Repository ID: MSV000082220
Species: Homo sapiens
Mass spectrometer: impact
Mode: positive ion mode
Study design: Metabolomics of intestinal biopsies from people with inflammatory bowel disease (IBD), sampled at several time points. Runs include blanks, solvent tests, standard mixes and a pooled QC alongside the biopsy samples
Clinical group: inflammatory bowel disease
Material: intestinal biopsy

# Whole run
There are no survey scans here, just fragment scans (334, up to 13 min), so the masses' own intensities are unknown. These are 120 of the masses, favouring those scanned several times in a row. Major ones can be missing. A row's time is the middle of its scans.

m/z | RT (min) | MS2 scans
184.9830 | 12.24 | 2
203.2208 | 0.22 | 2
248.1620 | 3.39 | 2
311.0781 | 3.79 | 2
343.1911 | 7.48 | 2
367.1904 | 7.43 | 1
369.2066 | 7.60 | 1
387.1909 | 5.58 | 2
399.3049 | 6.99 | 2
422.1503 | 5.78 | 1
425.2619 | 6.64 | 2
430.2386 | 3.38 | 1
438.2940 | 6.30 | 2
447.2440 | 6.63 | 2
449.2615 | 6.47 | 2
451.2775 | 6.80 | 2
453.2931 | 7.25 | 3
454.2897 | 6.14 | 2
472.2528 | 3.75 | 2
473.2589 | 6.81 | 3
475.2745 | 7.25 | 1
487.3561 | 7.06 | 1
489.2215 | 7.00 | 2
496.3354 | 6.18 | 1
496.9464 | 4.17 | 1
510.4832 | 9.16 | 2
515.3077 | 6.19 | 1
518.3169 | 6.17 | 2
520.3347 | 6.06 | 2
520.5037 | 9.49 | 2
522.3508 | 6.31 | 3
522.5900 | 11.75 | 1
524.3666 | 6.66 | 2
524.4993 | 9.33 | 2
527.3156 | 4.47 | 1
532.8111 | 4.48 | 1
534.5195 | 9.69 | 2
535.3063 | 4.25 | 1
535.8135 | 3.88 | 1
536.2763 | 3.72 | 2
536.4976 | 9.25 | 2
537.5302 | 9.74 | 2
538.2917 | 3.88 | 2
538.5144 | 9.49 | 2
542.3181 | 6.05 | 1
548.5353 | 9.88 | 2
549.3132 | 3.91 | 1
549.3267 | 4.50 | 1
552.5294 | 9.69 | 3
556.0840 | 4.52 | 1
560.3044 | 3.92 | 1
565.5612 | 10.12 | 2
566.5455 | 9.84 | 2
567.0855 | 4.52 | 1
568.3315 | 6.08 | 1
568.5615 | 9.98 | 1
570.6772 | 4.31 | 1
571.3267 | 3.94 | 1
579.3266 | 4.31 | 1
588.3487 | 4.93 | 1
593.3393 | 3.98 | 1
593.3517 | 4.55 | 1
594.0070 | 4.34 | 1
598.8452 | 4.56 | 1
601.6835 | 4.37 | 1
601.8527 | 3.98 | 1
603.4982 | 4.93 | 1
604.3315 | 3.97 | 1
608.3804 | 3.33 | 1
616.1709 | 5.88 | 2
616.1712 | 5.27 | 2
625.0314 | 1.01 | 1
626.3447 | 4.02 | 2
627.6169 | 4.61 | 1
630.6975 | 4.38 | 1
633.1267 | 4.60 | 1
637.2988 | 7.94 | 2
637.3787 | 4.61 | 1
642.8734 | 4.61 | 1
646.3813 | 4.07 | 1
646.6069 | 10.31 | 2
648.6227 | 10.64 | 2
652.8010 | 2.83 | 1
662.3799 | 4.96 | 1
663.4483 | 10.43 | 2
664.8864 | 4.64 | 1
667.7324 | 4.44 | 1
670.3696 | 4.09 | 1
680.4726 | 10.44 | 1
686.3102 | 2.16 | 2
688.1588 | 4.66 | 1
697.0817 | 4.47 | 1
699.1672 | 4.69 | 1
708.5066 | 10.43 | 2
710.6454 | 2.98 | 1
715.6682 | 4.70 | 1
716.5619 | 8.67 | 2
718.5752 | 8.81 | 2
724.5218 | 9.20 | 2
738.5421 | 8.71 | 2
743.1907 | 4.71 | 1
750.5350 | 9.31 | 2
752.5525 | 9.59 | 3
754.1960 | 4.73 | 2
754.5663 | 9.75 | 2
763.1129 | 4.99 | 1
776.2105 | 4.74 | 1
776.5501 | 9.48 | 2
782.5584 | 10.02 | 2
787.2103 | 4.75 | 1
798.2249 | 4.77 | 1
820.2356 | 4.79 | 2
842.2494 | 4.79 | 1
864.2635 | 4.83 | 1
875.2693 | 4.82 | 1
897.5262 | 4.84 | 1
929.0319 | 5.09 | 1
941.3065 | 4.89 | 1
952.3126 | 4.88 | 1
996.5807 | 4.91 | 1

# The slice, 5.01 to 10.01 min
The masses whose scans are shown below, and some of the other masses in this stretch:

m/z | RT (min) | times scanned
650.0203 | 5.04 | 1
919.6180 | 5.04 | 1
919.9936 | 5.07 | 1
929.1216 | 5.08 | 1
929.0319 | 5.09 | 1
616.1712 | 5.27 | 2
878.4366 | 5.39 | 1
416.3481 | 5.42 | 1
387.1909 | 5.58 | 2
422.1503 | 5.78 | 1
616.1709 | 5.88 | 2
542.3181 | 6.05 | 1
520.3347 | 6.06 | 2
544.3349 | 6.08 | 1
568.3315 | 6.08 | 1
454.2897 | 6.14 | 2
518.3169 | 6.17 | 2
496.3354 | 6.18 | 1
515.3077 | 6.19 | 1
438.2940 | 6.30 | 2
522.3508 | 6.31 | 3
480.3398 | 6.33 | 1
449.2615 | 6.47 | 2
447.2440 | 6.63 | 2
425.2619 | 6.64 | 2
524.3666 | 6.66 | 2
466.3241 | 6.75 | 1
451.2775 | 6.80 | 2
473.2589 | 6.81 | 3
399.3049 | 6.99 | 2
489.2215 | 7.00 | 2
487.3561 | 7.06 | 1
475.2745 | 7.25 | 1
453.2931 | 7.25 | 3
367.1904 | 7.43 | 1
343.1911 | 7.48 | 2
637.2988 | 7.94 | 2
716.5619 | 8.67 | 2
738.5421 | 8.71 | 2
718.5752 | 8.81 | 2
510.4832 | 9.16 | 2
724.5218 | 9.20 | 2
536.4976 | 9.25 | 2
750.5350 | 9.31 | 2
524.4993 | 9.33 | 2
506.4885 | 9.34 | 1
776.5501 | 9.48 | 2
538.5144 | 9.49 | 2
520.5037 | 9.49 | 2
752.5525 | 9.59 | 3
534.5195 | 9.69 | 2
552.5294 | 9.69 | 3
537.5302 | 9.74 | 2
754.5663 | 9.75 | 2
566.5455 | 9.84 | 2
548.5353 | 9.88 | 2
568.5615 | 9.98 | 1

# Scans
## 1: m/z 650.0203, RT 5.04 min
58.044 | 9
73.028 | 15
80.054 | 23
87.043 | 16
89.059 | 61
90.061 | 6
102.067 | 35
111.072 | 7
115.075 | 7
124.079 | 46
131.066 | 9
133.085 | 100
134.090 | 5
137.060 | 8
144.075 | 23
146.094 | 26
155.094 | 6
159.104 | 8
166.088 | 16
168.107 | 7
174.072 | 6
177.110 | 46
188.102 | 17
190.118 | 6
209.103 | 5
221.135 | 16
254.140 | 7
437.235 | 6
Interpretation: Small ions: 144.075 C5H10N3O2+, 89.059 C4H9O2+, 87.043 C4H7O2+, 73.028 C3H5O2+. Commonly read as 89.059 (polyethylene glycol unit), though other structures fit.

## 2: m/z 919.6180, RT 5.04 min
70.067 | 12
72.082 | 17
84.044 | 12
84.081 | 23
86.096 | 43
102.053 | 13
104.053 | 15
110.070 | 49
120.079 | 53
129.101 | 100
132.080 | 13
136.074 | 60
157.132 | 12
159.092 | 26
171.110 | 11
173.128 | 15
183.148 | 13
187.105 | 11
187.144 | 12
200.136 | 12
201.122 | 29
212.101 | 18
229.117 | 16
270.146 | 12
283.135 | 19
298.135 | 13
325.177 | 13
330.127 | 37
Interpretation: Small ions: 157.132 C8H17N2O+, 136.074 C8H10NO+, 132.080 C9H10N+, 120.079 C8H10N+, 110.070 C5H8N3+, 86.096 C5H12N+. Commonly read as 136.074 (tyrosine immonium), 120.079 (phenylalanine immonium), 110.070 (histidine immonium), though other structures fit.

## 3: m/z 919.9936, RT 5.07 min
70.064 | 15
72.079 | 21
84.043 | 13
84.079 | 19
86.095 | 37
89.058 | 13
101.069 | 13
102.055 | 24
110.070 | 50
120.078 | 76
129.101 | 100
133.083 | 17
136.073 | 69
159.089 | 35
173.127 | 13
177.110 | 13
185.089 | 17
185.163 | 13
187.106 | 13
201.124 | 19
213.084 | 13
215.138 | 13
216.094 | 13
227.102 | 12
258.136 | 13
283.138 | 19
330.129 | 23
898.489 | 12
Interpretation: Small ions: 173.127 C8H17N2O2+, 159.089 C10H11N2+, 110.070 C5H8N3+, 89.058 C4H9O2+, 84.043 C4H6NO+, 70.064 C4H8N+. Commonly read as 159.089 (tryptophan immonium), 110.070 (histidine immonium), 70.064 (proline immonium), though other structures fit.

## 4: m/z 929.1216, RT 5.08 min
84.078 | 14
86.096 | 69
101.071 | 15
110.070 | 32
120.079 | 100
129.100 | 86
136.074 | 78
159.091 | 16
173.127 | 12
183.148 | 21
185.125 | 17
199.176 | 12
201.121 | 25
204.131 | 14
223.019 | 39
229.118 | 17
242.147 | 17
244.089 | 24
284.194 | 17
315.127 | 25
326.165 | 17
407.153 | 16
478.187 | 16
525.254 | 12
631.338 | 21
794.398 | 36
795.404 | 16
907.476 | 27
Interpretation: Small ions: 173.127 C8H17N2O2+, 136.074 C8H10NO+, 120.079 C8H10N+, 110.070 C5H8N3+. Commonly read as 136.074 (tyrosine immonium), 120.079 (phenylalanine immonium), 110.070 (histidine immonium), though other structures fit.

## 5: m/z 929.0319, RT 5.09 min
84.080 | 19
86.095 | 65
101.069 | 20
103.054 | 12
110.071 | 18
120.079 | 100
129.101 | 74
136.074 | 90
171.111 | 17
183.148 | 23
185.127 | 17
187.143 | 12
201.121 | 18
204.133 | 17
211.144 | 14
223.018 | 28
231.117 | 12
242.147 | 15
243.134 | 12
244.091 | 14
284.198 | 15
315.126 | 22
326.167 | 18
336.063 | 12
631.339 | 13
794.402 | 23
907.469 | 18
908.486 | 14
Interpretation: Small ions: 171.111 C8H15N2O2+, 136.074 C8H10NO+, 120.079 C8H10N+, 101.069 C4H9N2O+, 86.095 C5H12N+, 84.080 C5H10N+. Commonly read as 136.074 (tyrosine immonium), 120.079 (phenylalanine immonium), 86.095 (leucine or isoleucine immonium), though other structures fit.

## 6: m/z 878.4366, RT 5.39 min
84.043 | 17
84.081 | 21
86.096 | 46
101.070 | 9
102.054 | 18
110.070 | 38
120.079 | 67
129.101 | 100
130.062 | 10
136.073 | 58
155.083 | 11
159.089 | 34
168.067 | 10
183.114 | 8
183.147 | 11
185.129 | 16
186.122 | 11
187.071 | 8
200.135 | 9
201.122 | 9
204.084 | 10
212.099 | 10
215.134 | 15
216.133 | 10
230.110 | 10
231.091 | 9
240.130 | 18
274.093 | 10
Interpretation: Best ion formula, uncertain: C48H60N7O9+.
Fragment ions:
  240.130: C9H16N6O2+•
  231.091: C4H15N4O7+
  216.133: C9H18N3O3+
  204.084: C8H14NO5+
  201.122: C9H17N2O3+
  187.071: C8H7N6+
  186.122: C8H16N3O2+
  183.147: C10H19N2O+
  159.089: C10H11N2+
  155.083: C12H11+
  120.079: C8H10N+
  110.070: C5H8N3+
  102.054: C4H8NO2+
  101.070: C4H9N2O+
  86.096: C5H12N+
  84.081: C5H10N+
  84.043: C4H6NO+

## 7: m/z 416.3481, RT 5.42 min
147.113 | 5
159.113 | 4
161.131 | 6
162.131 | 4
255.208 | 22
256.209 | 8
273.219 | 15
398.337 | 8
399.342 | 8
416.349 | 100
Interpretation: Likely Tomatidine, CC1CCC2(NC1)OC1CC3C4CCC5CC(O)CCC5(C)C4CCC3(C)C1C2C (C27H45NO2, [M+H]+).
Fragment ions:
  416.349: precursor
  398.337: C27H44NO+
  273.219: C19H29O+
  255.208: C19H27+
  161.131: C12H17+
Chance of each structure for C27H45NO2 [M+H]+:
  89% Tomatidine, CC1CCC2(NC1)OC1CC3C4CCC5CC(O)CCC5(C)C4CCC3(C)C1C2C
  11% other

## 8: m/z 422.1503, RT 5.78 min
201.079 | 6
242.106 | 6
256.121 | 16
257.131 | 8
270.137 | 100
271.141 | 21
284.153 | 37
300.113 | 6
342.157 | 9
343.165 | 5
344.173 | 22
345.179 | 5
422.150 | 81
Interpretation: [M+H]+ of C20H24FN3O4S; a weak lead is CC(C)c1nc(N(C)S(C)(=O)=O)nc(-c2ccc(F)cc2)c1C=CC1OCCO1 or something close to it.
Fragment ions:
  422.150: precursor
  344.173: C19H23FN3O2+
  342.157: C19H21FN3O2+
  300.113: C16H18N3OS+
  284.153: C17H19FN3+
  270.137: C16H17FN3+
  256.121: C15H15FN3+
  242.106: C14H13FN3+

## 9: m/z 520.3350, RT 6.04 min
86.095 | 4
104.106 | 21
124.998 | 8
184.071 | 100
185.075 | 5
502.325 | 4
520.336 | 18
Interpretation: [M+H]+ of LPC 18:2, C26H50NO7P (rule-based lipid annotation).
Fragment ions:
  520.336: precursor
  502.325: C26H49NO6P+
  184.071: C5H15NO4P+
  124.998: C2H6O4P+
  104.106: C5H14NO+
  86.095: C5H12N+

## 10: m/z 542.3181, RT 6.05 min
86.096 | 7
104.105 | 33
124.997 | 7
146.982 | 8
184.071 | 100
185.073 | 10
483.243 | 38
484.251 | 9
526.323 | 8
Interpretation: Appears at about the same time as scan 9, and the two masses fit one molecule, C26H50NO7P, as [M+H]+ there and [M+Na]+ here. The ion is then C26H50NNaO7P+.
Fragment ions:
  483.243: C23H41NaO7P+
  146.982: C4H4O4P+
  104.105: C5H14NO+
  86.096: C5H12N+

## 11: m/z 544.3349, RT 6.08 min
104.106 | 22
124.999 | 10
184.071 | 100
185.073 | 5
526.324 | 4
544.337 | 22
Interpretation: Fragments are those of a lysophosphatidylcholine. Mass fits LPC 20:4, C28H50NO7P, as [M+H]+.
Fragment ions:
  544.337: precursor
  526.324: C28H49NO6P+
  184.071: C5H15NO4P+
  124.999: C2H6O4P+
  104.106: C5H14NO+

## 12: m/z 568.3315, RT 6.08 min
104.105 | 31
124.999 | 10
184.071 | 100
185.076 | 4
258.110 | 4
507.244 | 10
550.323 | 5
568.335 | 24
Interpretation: Best ion formula, uncertain: C28H52NNaO7P+. This ion alone may not settle the call.
Fragment ions:
  568.335: precursor
  258.110: C15H16NO3+
  104.105: C5H14NO+

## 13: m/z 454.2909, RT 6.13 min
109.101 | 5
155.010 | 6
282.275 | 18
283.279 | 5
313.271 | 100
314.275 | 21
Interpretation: Ranked ion formulas (unconfirmed): C28H40NO4+, score 0.40.

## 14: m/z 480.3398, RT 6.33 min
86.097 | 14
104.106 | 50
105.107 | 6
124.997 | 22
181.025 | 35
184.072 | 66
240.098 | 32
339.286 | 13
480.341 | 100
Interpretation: Likely formula C24H50NO6P ([M+H]+, ion C24H51NO6P+).
Fragment ions:
  480.341: precursor
  339.286: C21H39O3+
  184.072: C5H15NO4P+
  181.025: C5H10O5P+
  104.106: C5H14NO+

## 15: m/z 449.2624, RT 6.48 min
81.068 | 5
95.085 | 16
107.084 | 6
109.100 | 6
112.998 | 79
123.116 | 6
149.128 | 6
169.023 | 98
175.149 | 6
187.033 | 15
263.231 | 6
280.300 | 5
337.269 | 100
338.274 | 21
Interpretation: Likely formula C22H41O7P ([M+H]+, ion C22H42O7P+). Likely class: Glycerophospholipids.
Fragment ions:
  337.269: C21H37O3+
  169.023: C4H10O5P+
  123.116: C9H15+
  112.998: CH6O4P+
  109.100: C8H13+
  107.084: C8H11+
  95.085: C7H11+
  81.068: C6H9+
Chance of each structure for C22H41O7P [M+H]+:
  48% CCCCCC=CCC=CCCCCCCCC(=O)OCC(O)COP(=O)(O)OC
  5% CCCCCC=CCC=CCCCCCCCC(=O)OC(CO)COP(=O)(O)OC (in silico)
  47% other

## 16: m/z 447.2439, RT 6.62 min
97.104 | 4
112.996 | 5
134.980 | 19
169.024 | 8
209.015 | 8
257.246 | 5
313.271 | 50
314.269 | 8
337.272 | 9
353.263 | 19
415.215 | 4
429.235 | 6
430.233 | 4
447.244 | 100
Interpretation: [M+Na]+ of C20H41O7P; a weak lead is CCCCCCCCCCCCCCCC(=O)OCC(O)COP(=O)(O)OC or something close to it.
Fragment ions:
  447.244: precursor
  353.263: C19H38NaO4+
  313.271: C19H37O3+
  257.246: C16H33O2+
  134.980: CH5NaO4P+

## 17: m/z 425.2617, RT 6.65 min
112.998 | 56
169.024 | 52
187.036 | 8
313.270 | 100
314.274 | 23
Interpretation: Comes out with scan 16, and the two masses fit one molecule, C20H41O7P, as [M+Na]+ there and [M+H]+ here. [M+H]+ of C20H41O7P; a weak lead is CCCCCCCCCCCCCCCC(=O)OCC(O)COP(=O)(O)OC or something close to it.
Fragment ions:
  313.270: C19H37O3+
  169.024: C4H10O5P+
  112.998: CH6O4P+

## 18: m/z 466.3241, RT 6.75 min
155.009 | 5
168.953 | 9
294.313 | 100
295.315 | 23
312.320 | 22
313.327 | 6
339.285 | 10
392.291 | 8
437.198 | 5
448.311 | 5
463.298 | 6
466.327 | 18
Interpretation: Likely the lipid LPE O-18:1 (C23H48NO6P, [M+H]+). This scan alone may not settle the call.
Fragment ions:
  466.327: precursor
  339.285: C21H39O3+
  294.313: C20H40N+
  155.009: C3H8O5P+

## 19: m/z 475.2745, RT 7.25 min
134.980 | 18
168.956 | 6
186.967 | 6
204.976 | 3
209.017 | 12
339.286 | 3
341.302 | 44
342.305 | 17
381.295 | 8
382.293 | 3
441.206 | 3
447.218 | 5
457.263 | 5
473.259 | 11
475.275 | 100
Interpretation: [M+Na]+ of C22H45O7P; a weak lead is CCCCCCCCCCCCCCCCCC(=O)OCC(O)COP(=O)(O)OC or something close to it.
Fragment ions:
  475.275: precursor
  457.263: C22H43NaO6P+
  341.302: C21H41O3+
  339.286: C21H39O3+
  209.017: C4H11NaO6P+
  134.980: CH5NaO4P+

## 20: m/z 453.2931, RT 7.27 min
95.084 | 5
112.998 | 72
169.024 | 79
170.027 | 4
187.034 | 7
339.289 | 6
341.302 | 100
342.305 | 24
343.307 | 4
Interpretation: Appears at about the same time as scan 19, and the two masses fit one molecule, C22H45O7P, as [M+Na]+ there and [M+H]+ here. [M+H]+ of C22H45O7P; a weak lead is CCCCCCCCCCCCCCCCCC(=O)OCC(O)COP(=O)(O)OC or something close to it.
Fragment ions:
  341.302: C21H41O3+
  187.034: C4H12O6P+
  169.024: C4H10O5P+
  112.998: CH6O4P+
  95.084: C7H11+

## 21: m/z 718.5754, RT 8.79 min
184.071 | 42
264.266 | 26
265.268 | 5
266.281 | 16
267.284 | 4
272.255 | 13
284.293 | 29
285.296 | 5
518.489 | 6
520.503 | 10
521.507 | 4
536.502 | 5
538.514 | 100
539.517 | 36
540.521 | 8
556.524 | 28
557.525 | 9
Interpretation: Mass differences fit C6H10O5 to 556.524, C6H12O6 to 538.514.

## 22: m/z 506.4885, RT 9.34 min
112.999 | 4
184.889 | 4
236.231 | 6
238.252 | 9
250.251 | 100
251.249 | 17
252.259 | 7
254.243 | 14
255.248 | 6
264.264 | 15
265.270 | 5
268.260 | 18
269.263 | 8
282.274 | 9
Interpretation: Likely formula C33H65NO3 ([M+H-H2O]+, ion C33H64NO2+). This scan alone may not settle the call.
Fragment ions:
  268.260: C17H34NO+
  250.251: C17H32N+

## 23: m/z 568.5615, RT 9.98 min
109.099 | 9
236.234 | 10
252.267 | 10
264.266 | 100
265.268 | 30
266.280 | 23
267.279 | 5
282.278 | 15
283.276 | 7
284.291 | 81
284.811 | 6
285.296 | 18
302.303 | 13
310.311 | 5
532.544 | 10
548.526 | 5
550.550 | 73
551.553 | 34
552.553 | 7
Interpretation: Likely the lipid Cer 36:0;O2 (C36H73NO3, [M+H]+). This scan alone may not settle the call.
Fragment ions:
  550.550: C36H72NO2+
  302.303: C18H40NO2+
  284.291: C18H38NO+
  266.280: C18H36N+
  264.266: C18H34N+
  236.234: C16H30N+

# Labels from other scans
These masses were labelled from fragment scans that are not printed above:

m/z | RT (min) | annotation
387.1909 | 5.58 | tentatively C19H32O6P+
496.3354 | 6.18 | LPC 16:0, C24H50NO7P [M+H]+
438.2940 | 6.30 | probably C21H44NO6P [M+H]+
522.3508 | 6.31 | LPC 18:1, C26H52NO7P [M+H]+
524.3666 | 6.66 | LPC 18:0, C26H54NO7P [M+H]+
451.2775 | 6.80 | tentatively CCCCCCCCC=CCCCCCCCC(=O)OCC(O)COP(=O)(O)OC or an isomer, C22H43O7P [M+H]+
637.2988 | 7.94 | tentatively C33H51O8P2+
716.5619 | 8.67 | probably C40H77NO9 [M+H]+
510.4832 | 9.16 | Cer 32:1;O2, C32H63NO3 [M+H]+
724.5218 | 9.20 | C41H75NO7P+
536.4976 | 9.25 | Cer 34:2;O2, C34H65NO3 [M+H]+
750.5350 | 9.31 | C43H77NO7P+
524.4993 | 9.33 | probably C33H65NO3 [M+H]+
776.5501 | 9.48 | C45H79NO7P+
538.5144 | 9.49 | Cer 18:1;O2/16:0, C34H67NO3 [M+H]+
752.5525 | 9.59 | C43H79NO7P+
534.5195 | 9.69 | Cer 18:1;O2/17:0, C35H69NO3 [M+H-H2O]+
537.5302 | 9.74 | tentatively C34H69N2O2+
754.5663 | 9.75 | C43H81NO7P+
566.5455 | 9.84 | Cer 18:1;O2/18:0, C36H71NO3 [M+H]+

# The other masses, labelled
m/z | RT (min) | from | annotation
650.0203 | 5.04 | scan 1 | unknown
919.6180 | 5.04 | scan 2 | unknown
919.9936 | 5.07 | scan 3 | unknown
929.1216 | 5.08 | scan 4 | unknown
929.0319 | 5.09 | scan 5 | unknown
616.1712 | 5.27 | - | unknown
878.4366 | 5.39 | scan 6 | tentatively C48H60N7O9+
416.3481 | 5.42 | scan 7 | likely Tomatidine, C27H45NO2 [M+H]+
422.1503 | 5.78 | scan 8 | tentatively CC(C)c1nc(N(C)S(C)(=O)=O)nc(-c2ccc(F)cc2)c1C=CC1OCCO1 or an isomer, C20H24FN3O4S [M+H]+
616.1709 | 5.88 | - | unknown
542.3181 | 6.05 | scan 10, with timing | probably [M+Na]+ of the molecule that gives 520.3347 (LPC 18:2)
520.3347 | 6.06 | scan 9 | LPC 18:2, C26H50NO7P [M+H]+
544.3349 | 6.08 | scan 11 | LPC 20:4, C28H50NO7P [M+H]+
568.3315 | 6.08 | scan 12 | tentatively C28H52NNaO7P+
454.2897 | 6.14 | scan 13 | unknown
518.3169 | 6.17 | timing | probably [M+Na]+ of the molecule that gives 496.3354 (LPC 16:0)
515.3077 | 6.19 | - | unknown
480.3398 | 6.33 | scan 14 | probably C24H50NO6P [M+H]+
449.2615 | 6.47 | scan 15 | probably C22H41O7P [M+H]+
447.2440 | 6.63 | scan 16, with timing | probably [M+Na]+ of the molecule that gives 425.2619 (tentatively CCCCCCCCCCCCCCCC(=O)OCC(O)COP(=O)(O)OC or an isomer)
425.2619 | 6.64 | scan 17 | tentatively CCCCCCCCCCCCCCCC(=O)OCC(O)COP(=O)(O)OC or an isomer, C20H41O7P [M+H]+
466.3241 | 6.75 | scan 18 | likely LPE O-18:1, C23H48NO6P [M+H]+
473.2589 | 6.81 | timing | probably [M+Na]+ of the molecule that gives 451.2775 (tentatively CCCCCCCCC=CCCCCCCCC(=O)OCC(O)COP(=O)(O)OC or an isomer)
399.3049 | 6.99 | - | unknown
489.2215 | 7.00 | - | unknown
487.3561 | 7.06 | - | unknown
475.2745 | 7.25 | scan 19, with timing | probably [M+Na]+ of the molecule that gives 453.2931 (tentatively CCCCCCCCCCCCCCCCCC(=O)OCC(O)COP(=O)(O)OC or an isomer)
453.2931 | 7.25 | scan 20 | tentatively CCCCCCCCCCCCCCCCCC(=O)OCC(O)COP(=O)(O)OC or an isomer, C22H45O7P [M+H]+
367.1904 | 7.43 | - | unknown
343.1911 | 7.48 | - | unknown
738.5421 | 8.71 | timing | probably [M+Na]+ of the molecule that gives 716.5619 (C40H77NO9)
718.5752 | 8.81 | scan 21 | unknown
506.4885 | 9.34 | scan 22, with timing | probably [M+H-H2O]+ of the molecule that gives 524.4993 (C33H65NO3)
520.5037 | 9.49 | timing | probably [M+H-H2O]+ of the molecule that gives 538.5144 (Cer 18:1;O2/16:0)
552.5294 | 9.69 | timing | probably [M+H]+ of the molecule that gives 534.5195 (Cer 18:1;O2/17:0)
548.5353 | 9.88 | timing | probably [M+H-H2O]+ of the molecule that gives 566.5455 (Cer 18:1;O2/18:0)
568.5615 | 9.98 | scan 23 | likely Cer 36:0;O2, C36H73NO3 [M+H]+

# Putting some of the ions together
- At 6.06 min, 2 masses probably come from one molecule, LPC 18:2 (C26H50NO7P): 520.3347 [M+H]+ and 542.3181 [M+Na]+.
- At 6.18 min, 2 masses probably come from one molecule, LPC 16:0 (C24H50NO7P): 496.3354 [M+H]+ and 518.3169 [M+Na]+.
- At 6.64 min, 2 masses probably come from one molecule, tentatively CCCCCCCCCCCCCCCC(=O)OCC(O)COP(=O)(O)OC or an isomer (C20H41O7P): 425.2619 [M+H]+ and 447.2440 [M+Na]+.
- At 6.80 min, 2 masses probably come from one molecule, tentatively CCCCCCCCC=CCCCCCCCC(=O)OCC(O)COP(=O)(O)OC or an isomer (C22H43O7P): 451.2775 [M+H]+ and 473.2589 [M+Na]+.
- At 7.25 min, 2 masses probably come from one molecule, tentatively CCCCCCCCCCCCCCCCCC(=O)OCC(O)COP(=O)(O)OC or an isomer (C22H45O7P): 453.2931 [M+H]+ and 475.2745 [M+Na]+.
- At 8.67 min, 2 masses probably come from one molecule, C40H77NO9: 716.5619 [M+H]+ and 738.5421 [M+Na]+.
- At 9.33 min, 2 masses probably come from one molecule, C33H65NO3: 524.4993 [M+H]+ and 506.4885 [M+H-H2O]+.
- At 9.49 min, 2 masses probably come from one molecule, Cer 18:1;O2/16:0 (C34H67NO3): 538.5144 [M+H]+ and 520.5037 [M+H-H2O]+.
- At 9.69 min, 2 masses probably come from one molecule, Cer 18:1;O2/17:0 (C35H69NO3): 534.5195 [M+H-H2O]+ and 552.5294 [M+H]+.
- At 9.84 min, 2 masses probably come from one molecule, Cer 18:1;O2/18:0 (C36H71NO3): 566.5455 [M+H]+ and 548.5353 [M+H-H2O]+.